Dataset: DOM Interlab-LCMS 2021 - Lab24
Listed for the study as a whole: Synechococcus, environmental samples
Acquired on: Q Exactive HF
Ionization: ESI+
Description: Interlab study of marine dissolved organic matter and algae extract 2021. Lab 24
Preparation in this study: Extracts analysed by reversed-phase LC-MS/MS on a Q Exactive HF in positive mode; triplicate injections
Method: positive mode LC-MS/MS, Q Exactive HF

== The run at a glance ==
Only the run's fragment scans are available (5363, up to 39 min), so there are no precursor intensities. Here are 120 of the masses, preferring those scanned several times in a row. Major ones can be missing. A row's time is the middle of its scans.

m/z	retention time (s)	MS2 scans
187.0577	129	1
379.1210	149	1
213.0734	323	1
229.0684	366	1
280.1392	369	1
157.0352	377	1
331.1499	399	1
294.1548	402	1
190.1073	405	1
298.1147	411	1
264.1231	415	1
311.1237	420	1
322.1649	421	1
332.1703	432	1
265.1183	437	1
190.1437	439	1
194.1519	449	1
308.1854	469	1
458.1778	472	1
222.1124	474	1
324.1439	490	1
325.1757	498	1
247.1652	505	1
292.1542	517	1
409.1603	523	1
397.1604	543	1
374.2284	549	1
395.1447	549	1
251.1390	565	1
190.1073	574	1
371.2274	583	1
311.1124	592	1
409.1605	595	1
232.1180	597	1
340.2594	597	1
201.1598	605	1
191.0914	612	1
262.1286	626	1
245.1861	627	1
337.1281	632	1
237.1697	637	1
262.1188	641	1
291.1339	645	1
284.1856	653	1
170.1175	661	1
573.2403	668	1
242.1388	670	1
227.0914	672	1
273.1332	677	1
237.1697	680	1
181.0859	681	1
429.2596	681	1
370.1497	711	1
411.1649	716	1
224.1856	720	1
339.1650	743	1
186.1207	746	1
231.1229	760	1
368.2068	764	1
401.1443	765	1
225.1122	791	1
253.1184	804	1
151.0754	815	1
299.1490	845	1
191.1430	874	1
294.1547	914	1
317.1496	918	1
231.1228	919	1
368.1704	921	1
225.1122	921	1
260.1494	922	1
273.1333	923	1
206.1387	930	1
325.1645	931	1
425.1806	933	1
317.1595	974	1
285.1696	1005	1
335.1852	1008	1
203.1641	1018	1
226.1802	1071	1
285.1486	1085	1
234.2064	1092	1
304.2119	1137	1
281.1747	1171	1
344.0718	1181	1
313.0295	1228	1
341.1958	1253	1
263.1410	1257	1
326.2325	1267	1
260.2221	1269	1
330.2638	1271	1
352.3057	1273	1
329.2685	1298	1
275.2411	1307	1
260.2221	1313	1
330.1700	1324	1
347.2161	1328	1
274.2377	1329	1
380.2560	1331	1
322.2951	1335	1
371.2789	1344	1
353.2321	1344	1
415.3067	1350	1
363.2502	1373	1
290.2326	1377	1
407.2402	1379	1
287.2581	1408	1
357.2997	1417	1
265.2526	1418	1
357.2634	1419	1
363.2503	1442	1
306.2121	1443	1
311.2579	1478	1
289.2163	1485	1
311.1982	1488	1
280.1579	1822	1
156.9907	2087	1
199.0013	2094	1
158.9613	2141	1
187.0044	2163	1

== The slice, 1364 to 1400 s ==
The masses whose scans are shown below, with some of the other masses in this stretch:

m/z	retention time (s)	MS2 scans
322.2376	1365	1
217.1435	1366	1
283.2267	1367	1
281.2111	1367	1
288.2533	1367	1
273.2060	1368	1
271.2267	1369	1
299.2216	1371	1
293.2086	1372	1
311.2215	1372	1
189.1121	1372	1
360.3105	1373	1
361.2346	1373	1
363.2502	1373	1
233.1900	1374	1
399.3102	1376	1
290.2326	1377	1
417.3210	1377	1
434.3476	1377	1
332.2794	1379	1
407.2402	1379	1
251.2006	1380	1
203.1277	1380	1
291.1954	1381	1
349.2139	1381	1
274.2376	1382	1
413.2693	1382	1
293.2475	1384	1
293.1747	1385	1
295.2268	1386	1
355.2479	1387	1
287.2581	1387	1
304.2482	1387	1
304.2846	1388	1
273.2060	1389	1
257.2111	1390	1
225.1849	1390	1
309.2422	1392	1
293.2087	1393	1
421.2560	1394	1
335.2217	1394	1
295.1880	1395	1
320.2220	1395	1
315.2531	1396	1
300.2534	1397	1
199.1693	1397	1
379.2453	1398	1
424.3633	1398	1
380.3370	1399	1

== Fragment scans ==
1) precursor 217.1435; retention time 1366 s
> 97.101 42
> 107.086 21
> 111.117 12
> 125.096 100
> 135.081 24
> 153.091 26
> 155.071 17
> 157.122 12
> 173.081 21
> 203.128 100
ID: [M+H]+ of C11H20O4; a weak lead is Dimethyl azelate, COC(=O)CCCCCCCC(=O)OC or something close to it. Likely class: Fatty Acyls.
Peak assignments:
  97.101 = C7H13+ loss of C4H8O4
  107.086 = C8H11+
  111.117 = C8H15+ loss of C3H6O4
  125.096 = C8H13O+ loss of C3H8O3
  135.081 = C9H11O+
  153.091 = C9H13O2+
  155.071 = C8H11O3+
  157.122 = C9H17O2+ loss of C2H4O2
  173.081 = C8H13O4+ loss of C3H8
  203.128 = C10H19O4+ loss of CH2
Ranked candidates for C11H20O4 [M+H]+:
  Dimethyl azelate, COC(=O)CCCCCCCC(=O)OC 40%
  10-Methoxy-10-oxodecanoic acid, COC(=O)CCCCCCCCC(=O)O 4%
  not listed 56%

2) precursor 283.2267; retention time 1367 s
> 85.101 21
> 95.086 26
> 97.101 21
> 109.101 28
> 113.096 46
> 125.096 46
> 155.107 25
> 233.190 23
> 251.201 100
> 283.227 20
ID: Tentatively the lipid FA 16:2;O methyl ester (C17H30O3, [M+H]+).
Peak assignments:
  85.101 = C6H13+ loss of C11H18O3
  95.086 = C7H11+ loss of C10H20O3
  97.101 = C7H13+ loss of C10H18O3
  109.101 = C8H13+ loss of C9H18O3
  113.096 = C7H13O+ loss of C10H18O2
  125.096 = C8H13O+ loss of C9H18O2
  155.107 = C9H15O2+ loss of C8H16O
  233.190 = C16H25O+
  251.201 = C16H27O2+ loss of CH4O
  283.227 = precursor

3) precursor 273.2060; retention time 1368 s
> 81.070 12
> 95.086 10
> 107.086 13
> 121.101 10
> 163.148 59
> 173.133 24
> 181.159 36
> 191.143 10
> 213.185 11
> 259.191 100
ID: Likely formula C15H28O4 ([M+H]+, ion C15H29O4+). Likely class: Fatty Acyls.
Peak assignments:
  81.070 = C6H9+ loss of C9H20O4
  95.086 = C7H11+ loss of C8H18O4
  107.086 = C8H11+
  121.101 = C9H13+
  163.148 = C12H19+
  173.133 = C13H17+
  181.159 = C12H21O+ loss of C3H8O3
  191.143 = C13H19O+
  213.185 = C13H25O2+ loss of C2H4O2
  259.191 = C14H27O4+ loss of CH2
Ranked candidates for C15H28O4 [M+H]+:
  Dimethyl brassylate, COC(=O)CCCCCCCCCCCC(=O)OC 15%
  not listed 85%

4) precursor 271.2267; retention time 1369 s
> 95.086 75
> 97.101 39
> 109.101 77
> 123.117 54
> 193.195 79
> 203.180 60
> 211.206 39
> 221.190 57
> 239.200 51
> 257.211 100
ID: Likely formula C16H30O3 ([M+H]+, ion C16H31O3+).
Peak assignments:
  95.086 = C7H11+ loss of C9H20O3
  97.101 = C7H13+ loss of C9H18O3
  109.101 = C8H13+ loss of C8H18O3
  123.117 = C9H15+ loss of C7H16O3
  193.195 = C14H25+ loss of C2H6O3
  203.180 = C15H23+
  211.206 = C14H27O+ loss of C2H4O2
  221.190 = C15H25O+
  239.200 = C15H27O2+ loss of CH4O
  257.211 = C15H29O3+ loss of CH2

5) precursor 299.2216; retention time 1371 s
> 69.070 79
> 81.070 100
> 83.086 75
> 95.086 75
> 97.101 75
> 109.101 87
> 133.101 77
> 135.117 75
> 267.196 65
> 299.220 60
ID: Ion formula C17H31O4+; adduct and structure open.
Peak assignments:
  69.070 = C5H9+
  81.070 = C6H9+
  83.086 = C6H11+
  95.086 = C7H11+
  97.101 = C7H13+
  109.101 = C8H13+ loss of C9H18O4
  133.101 = C10H13+
  135.117 = C10H15+ loss of C7H16O4
  267.196 = C16H27O3+ loss of CH4O
  299.220 = precursor

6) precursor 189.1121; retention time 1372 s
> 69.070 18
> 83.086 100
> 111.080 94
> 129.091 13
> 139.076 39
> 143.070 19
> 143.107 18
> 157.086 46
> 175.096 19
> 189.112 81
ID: Ion formula C9H17O4+; adduct and structure open.
Peak assignments:
  69.070 = C5H9+ loss of C4H8O4
  83.086 = C6H11+ loss of C3H6O4
  111.080 = C7H11O+ loss of C2H6O3
  129.091 = C7H13O2+ loss of C2H4O2
  139.076 = C8H11O2+
  143.070 = C7H11O3+ loss of C2H6O
  143.107 = C8H15O2+ loss of CH2O2
  157.086 = C8H13O3+ loss of CH4O
  175.096 = C8H15O4+ loss of CH2
  189.112 = precursor

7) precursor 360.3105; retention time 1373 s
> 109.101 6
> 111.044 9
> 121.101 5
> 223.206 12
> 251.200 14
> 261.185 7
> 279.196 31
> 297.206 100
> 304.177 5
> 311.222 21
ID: Low-mass fragments fit 111.044 C6H7O2+, 109.101 C8H13+.

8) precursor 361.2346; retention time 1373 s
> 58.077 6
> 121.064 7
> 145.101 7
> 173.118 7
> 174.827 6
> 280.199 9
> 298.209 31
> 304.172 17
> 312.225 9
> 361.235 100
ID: Ion formula C20H34NaO4+; adduct and structure open. This ion alone may not settle the call.

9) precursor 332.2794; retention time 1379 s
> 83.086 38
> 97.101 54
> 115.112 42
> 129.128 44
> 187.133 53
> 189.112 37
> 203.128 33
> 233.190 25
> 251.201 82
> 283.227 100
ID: Likely formula C18H34O4 ([M+NH4]+, ion C18H38NO4+).
Peak assignments:
  83.086 = C6H11+
  97.101 = C7H13+
  115.112 = C7H15O+
  129.128 = C8H17O+
  187.133 = C10H19O3+ loss of C8H19NO
  189.112 = C9H17O4+ loss of C9H21N
  203.128 = C10H19O4+ loss of C8H19N
  233.190 = C16H25O+
  251.201 = C16H27O2+
  283.227 = C17H31O3+

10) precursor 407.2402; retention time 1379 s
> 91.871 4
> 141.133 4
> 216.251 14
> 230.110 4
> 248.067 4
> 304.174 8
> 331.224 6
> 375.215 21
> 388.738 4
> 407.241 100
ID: Best ion formula, uncertain: C21H36NaO6+. This ion alone may not settle the call.

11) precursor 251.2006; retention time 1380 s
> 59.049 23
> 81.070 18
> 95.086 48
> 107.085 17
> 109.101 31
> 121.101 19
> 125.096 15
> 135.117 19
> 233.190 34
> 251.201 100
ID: Ion formula C16H27O2+; adduct and structure open.
Peak assignments:
  59.049 = C3H7O+ loss of C13H20O
  81.070 = C6H9+ loss of C10H18O2
  95.086 = C7H11+ loss of C9H16O2
  107.085 = C8H11+ loss of C8H16O2
  109.101 = C8H13+ loss of C8H14O2
  121.101 = C9H13+ loss of C7H14O2
  125.096 = C8H13O+ loss of C8H14O
  135.117 = C10H15+ loss of C6H12O2
  233.190 = C16H25O+ loss of H2O
  251.201 = precursor

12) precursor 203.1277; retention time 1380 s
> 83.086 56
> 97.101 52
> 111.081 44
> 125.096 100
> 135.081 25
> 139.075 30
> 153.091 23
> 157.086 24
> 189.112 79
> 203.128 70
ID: Ion formula C10H19O4+; adduct and structure open.
Peak assignments:
  83.086 = C6H11+ loss of C4H8O4
  97.101 = C7H13+ loss of C3H6O4
  111.081 = C7H11O+ loss of C3H8O3
  125.096 = C8H13O+ loss of C2H6O3
  135.081 = C9H11O+
  139.075 = C8H11O2+
  153.091 = C9H13O2+
  157.086 = C8H13O3+ loss of C2H6O
  189.112 = C9H17O4+ loss of CH2
  203.128 = precursor

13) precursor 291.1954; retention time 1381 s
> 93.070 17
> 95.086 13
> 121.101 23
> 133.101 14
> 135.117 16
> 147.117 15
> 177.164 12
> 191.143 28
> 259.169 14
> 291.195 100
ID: Ion formula C18H27O3+; adduct and structure open.
Peak assignments:
  93.070 = C7H9+ loss of C11H18O3
  95.086 = C7H11+ loss of C11H16O3
  121.101 = C9H13+ loss of C9H14O3
  133.101 = C10H13+ loss of C8H14O3
  135.117 = C10H15+ loss of C8H12O3
  147.117 = C11H15+ loss of C7H12O3
  177.164 = C13H21+ loss of C5H6O3
  191.143 = C13H19O+ loss of C5H8O2
  259.169 = C17H23O2+ loss of CH4O
  291.195 = precursor

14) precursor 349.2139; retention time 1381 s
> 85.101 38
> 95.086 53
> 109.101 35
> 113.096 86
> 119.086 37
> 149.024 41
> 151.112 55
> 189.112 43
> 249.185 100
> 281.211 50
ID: Ranked ion formulas (unconfirmed): C17H34O5P+ 0.57. Top candidate: [M+H]+ of C17H33O5P. Assuming C17H34O5P+: fragment formulas: 249.185 C16H25O2+, 151.112 C10H15O+, 119.086 C9H11+, 113.096 C7H13O+, 109.101 C8H13+, 95.086 C7H11+, 85.101 C6H13+.

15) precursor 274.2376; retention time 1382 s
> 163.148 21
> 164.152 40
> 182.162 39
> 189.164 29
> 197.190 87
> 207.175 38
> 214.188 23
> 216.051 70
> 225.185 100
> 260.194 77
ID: Likely formula C15H28O3 ([M+NH4]+, ion C15H32NO3+). Likely class: Fatty Acyls.
Peak assignments:
  163.148 = C12H19+
  189.164 = C14H21+
  197.190 = C13H25O+ loss of C2H7NO2
  207.175 = C14H23O+
  225.185 = C14H25O2+

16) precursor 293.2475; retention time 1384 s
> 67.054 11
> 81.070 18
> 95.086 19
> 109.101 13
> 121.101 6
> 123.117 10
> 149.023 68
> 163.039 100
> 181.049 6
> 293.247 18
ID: Ion formula C19H33O2+; adduct and structure open. Some main peaks are unassigned, so the spectrum may be mixed.

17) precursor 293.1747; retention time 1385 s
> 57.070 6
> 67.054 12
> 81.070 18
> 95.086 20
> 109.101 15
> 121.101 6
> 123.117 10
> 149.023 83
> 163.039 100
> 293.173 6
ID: Likely formula C17H24O4 ([M+H]+, ion C17H25O4+). Likely class: Benzene and substituted derivatives.
Peak assignments:
  57.070 = C4H9+
  67.054 = C5H7+
  81.070 = C6H9+
  95.086 = C7H11+ loss of C10H14O4
  109.101 = C8H13+ loss of C9H12O4
  121.101 = C9H13+ loss of C8H12O4
  123.117 = C9H15+ loss of C8H10O4
  149.023 = C8H5O3+ loss of C9H20O
  163.039 = C9H7O3+ loss of C8H18O
  293.173 = precursor

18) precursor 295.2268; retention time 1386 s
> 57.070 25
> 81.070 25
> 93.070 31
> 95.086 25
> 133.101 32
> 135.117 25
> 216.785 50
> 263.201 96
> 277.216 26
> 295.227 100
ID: Ion formula C18H31O3+; adduct and structure open.
Peak assignments:
  57.070 = C4H9+
  81.070 = C6H9+
  93.070 = C7H9+
  95.086 = C7H11+
  133.101 = C10H13+ loss of C8H18O3
  135.117 = C10H15+ loss of C8H16O3
  263.201 = C17H27O2+ loss of CH4O
  277.216 = C18H29O2+ loss of H2O
  295.227 = precursor

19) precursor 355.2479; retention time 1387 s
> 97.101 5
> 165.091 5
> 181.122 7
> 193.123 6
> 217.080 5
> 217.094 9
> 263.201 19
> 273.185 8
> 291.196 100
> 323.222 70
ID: Likely formula C20H34O5 ([M+H]+, ion C20H35O5+).
Peak assignments:
  97.101 = C7H13+
  165.091 = C10H13O2+ loss of C10H22O3
  181.122 = C11H17O2+ loss of C9H18O3
  193.123 = C12H17O2+ loss of C8H18O3
  263.201 = C17H27O2+ loss of C3H8O3
  273.185 = C18H25O2+
  291.196 = C18H27O3+
  323.222 = C19H31O4+ loss of CH4O

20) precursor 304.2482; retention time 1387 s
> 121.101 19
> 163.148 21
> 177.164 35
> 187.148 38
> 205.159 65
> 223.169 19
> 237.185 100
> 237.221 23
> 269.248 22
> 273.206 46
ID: Likely formula C16H30O4 ([M+NH4]+, ion C16H34NO4+). Likely class: Fatty Acyls.
Peak assignments:
  121.101 = C9H13+
  163.148 = C12H19+
  177.164 = C13H21+
  187.148 = C14H19+
  205.159 = C14H21O+
  223.169 = C14H23O2+
  237.185 = C15H25O2+
  273.206 = C15H29O4+ loss of CH5N

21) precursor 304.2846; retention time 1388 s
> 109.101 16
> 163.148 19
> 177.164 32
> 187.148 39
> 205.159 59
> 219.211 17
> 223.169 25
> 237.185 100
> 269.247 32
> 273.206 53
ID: Ion formula C17H38NO3+; adduct and structure open. This ion alone may not settle the call. Some main peaks are unassigned, so the spectrum may be mixed.

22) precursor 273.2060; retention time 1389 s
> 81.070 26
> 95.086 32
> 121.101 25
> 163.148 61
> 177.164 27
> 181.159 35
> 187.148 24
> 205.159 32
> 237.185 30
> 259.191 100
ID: Ion formula C15H29O4+; adduct and structure open. Likely class: Fatty Acyls.
Peak assignments:
  81.070 = C6H9+ loss of C9H20O4
  95.086 = C7H11+ loss of C8H18O4
  121.101 = C9H13+
  163.148 = C12H19+
  177.164 = C13H21+
  181.159 = C12H21O+ loss of C3H8O3
  187.148 = C14H19+
  205.159 = C14H21O+
  237.185 = C15H25O2+ loss of 2 H2O
  259.191 = C14H27O4+ loss of CH2

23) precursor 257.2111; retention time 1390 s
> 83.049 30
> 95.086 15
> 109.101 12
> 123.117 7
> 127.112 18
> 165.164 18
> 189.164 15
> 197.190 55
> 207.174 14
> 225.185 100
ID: Ion formula C15H29O3+; adduct and structure open. Likely class: Fatty Acyls.
Peak assignments:
  83.049 = C5H7O+ loss of C10H22O2
  95.086 = C7H11+ loss of C8H18O3
  109.101 = C8H13+ loss of C7H16O3
  123.117 = C9H15+ loss of C6H14O3
  127.112 = C8H15O+ loss of C7H14O2
  165.164 = C12H21+ loss of C3H8O3
  189.164 = C14H21+
  197.190 = C13H25O+ loss of C2H4O2
  207.174 = C14H23O+
  225.185 = C14H25O2+ loss of CH4O

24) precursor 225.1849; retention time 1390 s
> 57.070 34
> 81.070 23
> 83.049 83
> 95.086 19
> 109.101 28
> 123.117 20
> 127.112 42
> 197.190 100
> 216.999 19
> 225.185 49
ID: Ion formula C14H25O2+; adduct and structure open.
Peak assignments:
  57.070 = C4H9+ loss of C10H16O2
  81.070 = C6H9+ loss of C8H16O2
  83.049 = C5H7O+ loss of C9H18O
  95.086 = C7H11+ loss of C7H14O2
  109.101 = C8H13+ loss of C6H12O2
  123.117 = C9H15+ loss of C5H10O2
  127.112 = C8H15O+ loss of C6H10O
  197.190 = C13H25O+ loss of CO
  225.185 = precursor

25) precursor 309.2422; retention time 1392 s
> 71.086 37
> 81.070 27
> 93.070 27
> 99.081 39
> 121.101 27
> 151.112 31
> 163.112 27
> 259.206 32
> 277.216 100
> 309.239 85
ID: Ion formula C19H33O3+; adduct and structure open. Likely class: Fatty Acyls.
Peak assignments:
  71.086 = C5H11+
  81.070 = C6H9+
  93.070 = C7H9+
  99.081 = C6H11O+
  121.101 = C9H13+ loss of C10H20O3
  151.112 = C10H15O+ loss of C9H18O2
  163.112 = C11H15O+ loss of C8H18O2
  259.206 = C18H27O+
  277.216 = C18H29O2+ loss of CH4O
  309.239 = precursor

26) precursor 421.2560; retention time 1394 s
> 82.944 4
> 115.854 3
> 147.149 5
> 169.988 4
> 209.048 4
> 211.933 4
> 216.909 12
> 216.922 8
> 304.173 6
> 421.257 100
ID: Best ion formula, uncertain: C22H38NaO6+. This ion alone may not settle the call.

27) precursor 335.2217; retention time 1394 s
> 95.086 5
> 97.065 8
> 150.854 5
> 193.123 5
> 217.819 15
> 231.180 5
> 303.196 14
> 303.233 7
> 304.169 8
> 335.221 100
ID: Ion formula C20H31O4+; adduct and structure open. This scan alone may not settle the call.

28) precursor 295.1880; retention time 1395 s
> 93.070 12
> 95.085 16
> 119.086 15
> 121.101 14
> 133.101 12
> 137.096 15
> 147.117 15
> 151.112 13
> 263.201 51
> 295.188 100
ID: Ion formula C15H28NaO4+; adduct and structure open. This ion alone may not settle the call.
Peak assignments:
  93.070 = C7H9+
  95.085 = C7H11+
  119.086 = C9H11+
  121.101 = C9H13+
  133.101 = C10H13+
  137.096 = C9H13O+
  147.117 = C11H15+
  151.112 = C10H15O+
  295.188 = precursor

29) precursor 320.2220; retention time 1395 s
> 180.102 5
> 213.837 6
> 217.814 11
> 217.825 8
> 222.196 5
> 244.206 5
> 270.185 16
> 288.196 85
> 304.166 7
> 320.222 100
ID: Ion formula C19H30NO3+; adduct and structure open.
Peak assignments:
  180.102 = C10H14NO2+ loss of C9H16O
  244.206 = C17H26N+ loss of C2H4O3
  270.185 = C18H24NO+
  288.196 = C18H26NO2+ loss of CH4O
  320.222 = precursor

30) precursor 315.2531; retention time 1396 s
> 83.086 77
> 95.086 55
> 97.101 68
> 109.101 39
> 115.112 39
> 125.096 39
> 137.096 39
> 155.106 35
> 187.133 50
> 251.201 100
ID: Likely formula C18H34O4 ([M+H]+, ion C18H35O4+).
Peak assignments:
  83.086 = C6H11+
  95.086 = C7H11+
  97.101 = C7H13+
  109.101 = C8H13+
  115.112 = C7H15O+
  125.096 = C8H13O+ loss of C10H22O3
  137.096 = C9H13O+
  155.106 = C9H15O2+ loss of C9H20O2
  187.133 = C10H19O3+ loss of C8H16O
  251.201 = C16H27O2+

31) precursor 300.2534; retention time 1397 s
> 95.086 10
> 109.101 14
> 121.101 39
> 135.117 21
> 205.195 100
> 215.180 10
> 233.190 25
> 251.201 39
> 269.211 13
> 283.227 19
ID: Ion formula C17H34NO3+; adduct and structure open.
Peak assignments:
  95.086 = C7H11+
  109.101 = C8H13+ loss of C9H21NO3
  121.101 = C9H13+
  135.117 = C10H15+
  205.195 = C15H25+
  215.180 = C16H23+
  233.190 = C16H25O+
  251.201 = C16H27O2+
  269.211 = C16H29O3+ loss of CH5N
  283.227 = C17H31O3+ loss of NH3

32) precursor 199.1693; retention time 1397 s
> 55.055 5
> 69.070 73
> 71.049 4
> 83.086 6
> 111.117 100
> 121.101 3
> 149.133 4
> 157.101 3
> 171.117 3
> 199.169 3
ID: Ion formula C12H23O2+; adduct and structure open.
Peak assignments:
  55.055 = C4H7+ loss of C8H16O2
  69.070 = C5H9+ loss of C7H14O2
  83.086 = C6H11+ loss of C6H12O2
  111.117 = C8H15+ loss of C4H8O2
  199.169 = precursor
Ranked candidates for C12H24O3 [M+H-H2O]+:
  CC(C)C(=O)OCC(C)(C)C(O)C(C)C 16%
  not listed 84%

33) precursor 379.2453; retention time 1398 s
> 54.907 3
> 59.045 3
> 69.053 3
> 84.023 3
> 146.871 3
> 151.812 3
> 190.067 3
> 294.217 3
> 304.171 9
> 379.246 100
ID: Best ion formula, uncertain: C20H36NaO5+. This ion alone may not settle the call.

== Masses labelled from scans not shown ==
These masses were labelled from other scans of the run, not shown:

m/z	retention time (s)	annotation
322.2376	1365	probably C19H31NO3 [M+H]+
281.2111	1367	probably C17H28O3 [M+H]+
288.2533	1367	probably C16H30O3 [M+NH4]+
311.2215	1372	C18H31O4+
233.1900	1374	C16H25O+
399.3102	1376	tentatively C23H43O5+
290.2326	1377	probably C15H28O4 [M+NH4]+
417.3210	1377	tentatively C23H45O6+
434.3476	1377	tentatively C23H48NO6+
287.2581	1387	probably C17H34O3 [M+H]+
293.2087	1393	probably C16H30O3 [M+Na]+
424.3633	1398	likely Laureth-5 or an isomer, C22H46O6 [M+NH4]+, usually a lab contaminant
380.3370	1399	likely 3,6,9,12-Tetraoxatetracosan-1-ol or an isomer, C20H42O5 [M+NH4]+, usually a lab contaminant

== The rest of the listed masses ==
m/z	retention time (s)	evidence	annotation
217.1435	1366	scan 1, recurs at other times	tentatively Dimethyl azelate or an isomer, C11H20O4 [M+H]+ (perhaps background, or a peak's tail)
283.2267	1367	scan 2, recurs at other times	tentatively FA 16:2;O methyl ester, C17H30O3 [M+H]+ (perhaps background, or a peak's tail)
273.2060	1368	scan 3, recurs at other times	probably C15H28O4 [M+H]+ (perhaps background, or a peak's tail)
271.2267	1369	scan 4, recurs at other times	probably C16H30O3 [M+H]+ (perhaps background, or a peak's tail)
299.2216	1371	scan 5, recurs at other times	C17H31O4+ (perhaps background, or a peak's tail)
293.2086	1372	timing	probably [M+Na]+ of the molecule that gives 288.2533 (C16H30O3)
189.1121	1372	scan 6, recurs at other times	C9H17O4+ (perhaps background, or a peak's tail)
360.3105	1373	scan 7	not assigned
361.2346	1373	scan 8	probably C20H34NaO4+
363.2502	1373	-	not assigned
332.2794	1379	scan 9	probably C18H34O4 [M+NH4]+
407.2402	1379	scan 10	tentatively C21H36NaO6+
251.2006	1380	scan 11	C16H27O2+
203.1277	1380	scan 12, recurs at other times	C10H19O4+ (perhaps background, or a peak's tail)
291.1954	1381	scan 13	C18H27O3+
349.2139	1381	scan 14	not assigned
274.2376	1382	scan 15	probably C15H28O3 [M+NH4]+
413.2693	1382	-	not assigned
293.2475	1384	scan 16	probably C19H33O2+ (the spectrum may be mixed)
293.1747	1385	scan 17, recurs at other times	probably C17H24O4 [M+H]+ (perhaps background, or a peak's tail)
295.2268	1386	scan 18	C18H31O3+
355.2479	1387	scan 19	probably C20H34O5 [M+H]+
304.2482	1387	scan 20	probably C16H30O4 [M+NH4]+
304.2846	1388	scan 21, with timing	probably [M+NH4]+ of the molecule that gives 287.2581 (C17H34O3)
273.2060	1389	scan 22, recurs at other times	C15H29O4+ (perhaps background, or a peak's tail)
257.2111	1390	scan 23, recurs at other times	C15H29O3+ (perhaps background, or a peak's tail)
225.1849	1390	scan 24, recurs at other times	C14H25O2+ (perhaps background, or a peak's tail)
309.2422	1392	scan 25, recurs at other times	C19H33O3+ (perhaps background, or a peak's tail)
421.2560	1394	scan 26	tentatively C22H38NaO6+
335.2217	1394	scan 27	probably C20H31O4+
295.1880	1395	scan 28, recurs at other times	probably C15H28NaO4+ (perhaps background, or a peak's tail)
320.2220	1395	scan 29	C19H30NO3+
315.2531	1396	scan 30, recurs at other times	probably C18H34O4 [M+H]+ (perhaps background, or a peak's tail)
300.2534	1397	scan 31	C17H34NO3+
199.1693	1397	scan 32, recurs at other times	C12H23O2+ (perhaps background, or a peak's tail)
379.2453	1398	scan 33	tentatively C20H36NaO5+

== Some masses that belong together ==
- At 1367 s, 2 masses probably come from one molecule, C16H30O3: 288.2533 [M+NH4]+ and 293.2086 [M+Na]+.
- At 1387 s, 2 masses probably come from one molecule, C17H34O3: 287.2581 [M+H]+ and 304.2846 [M+NH4]+.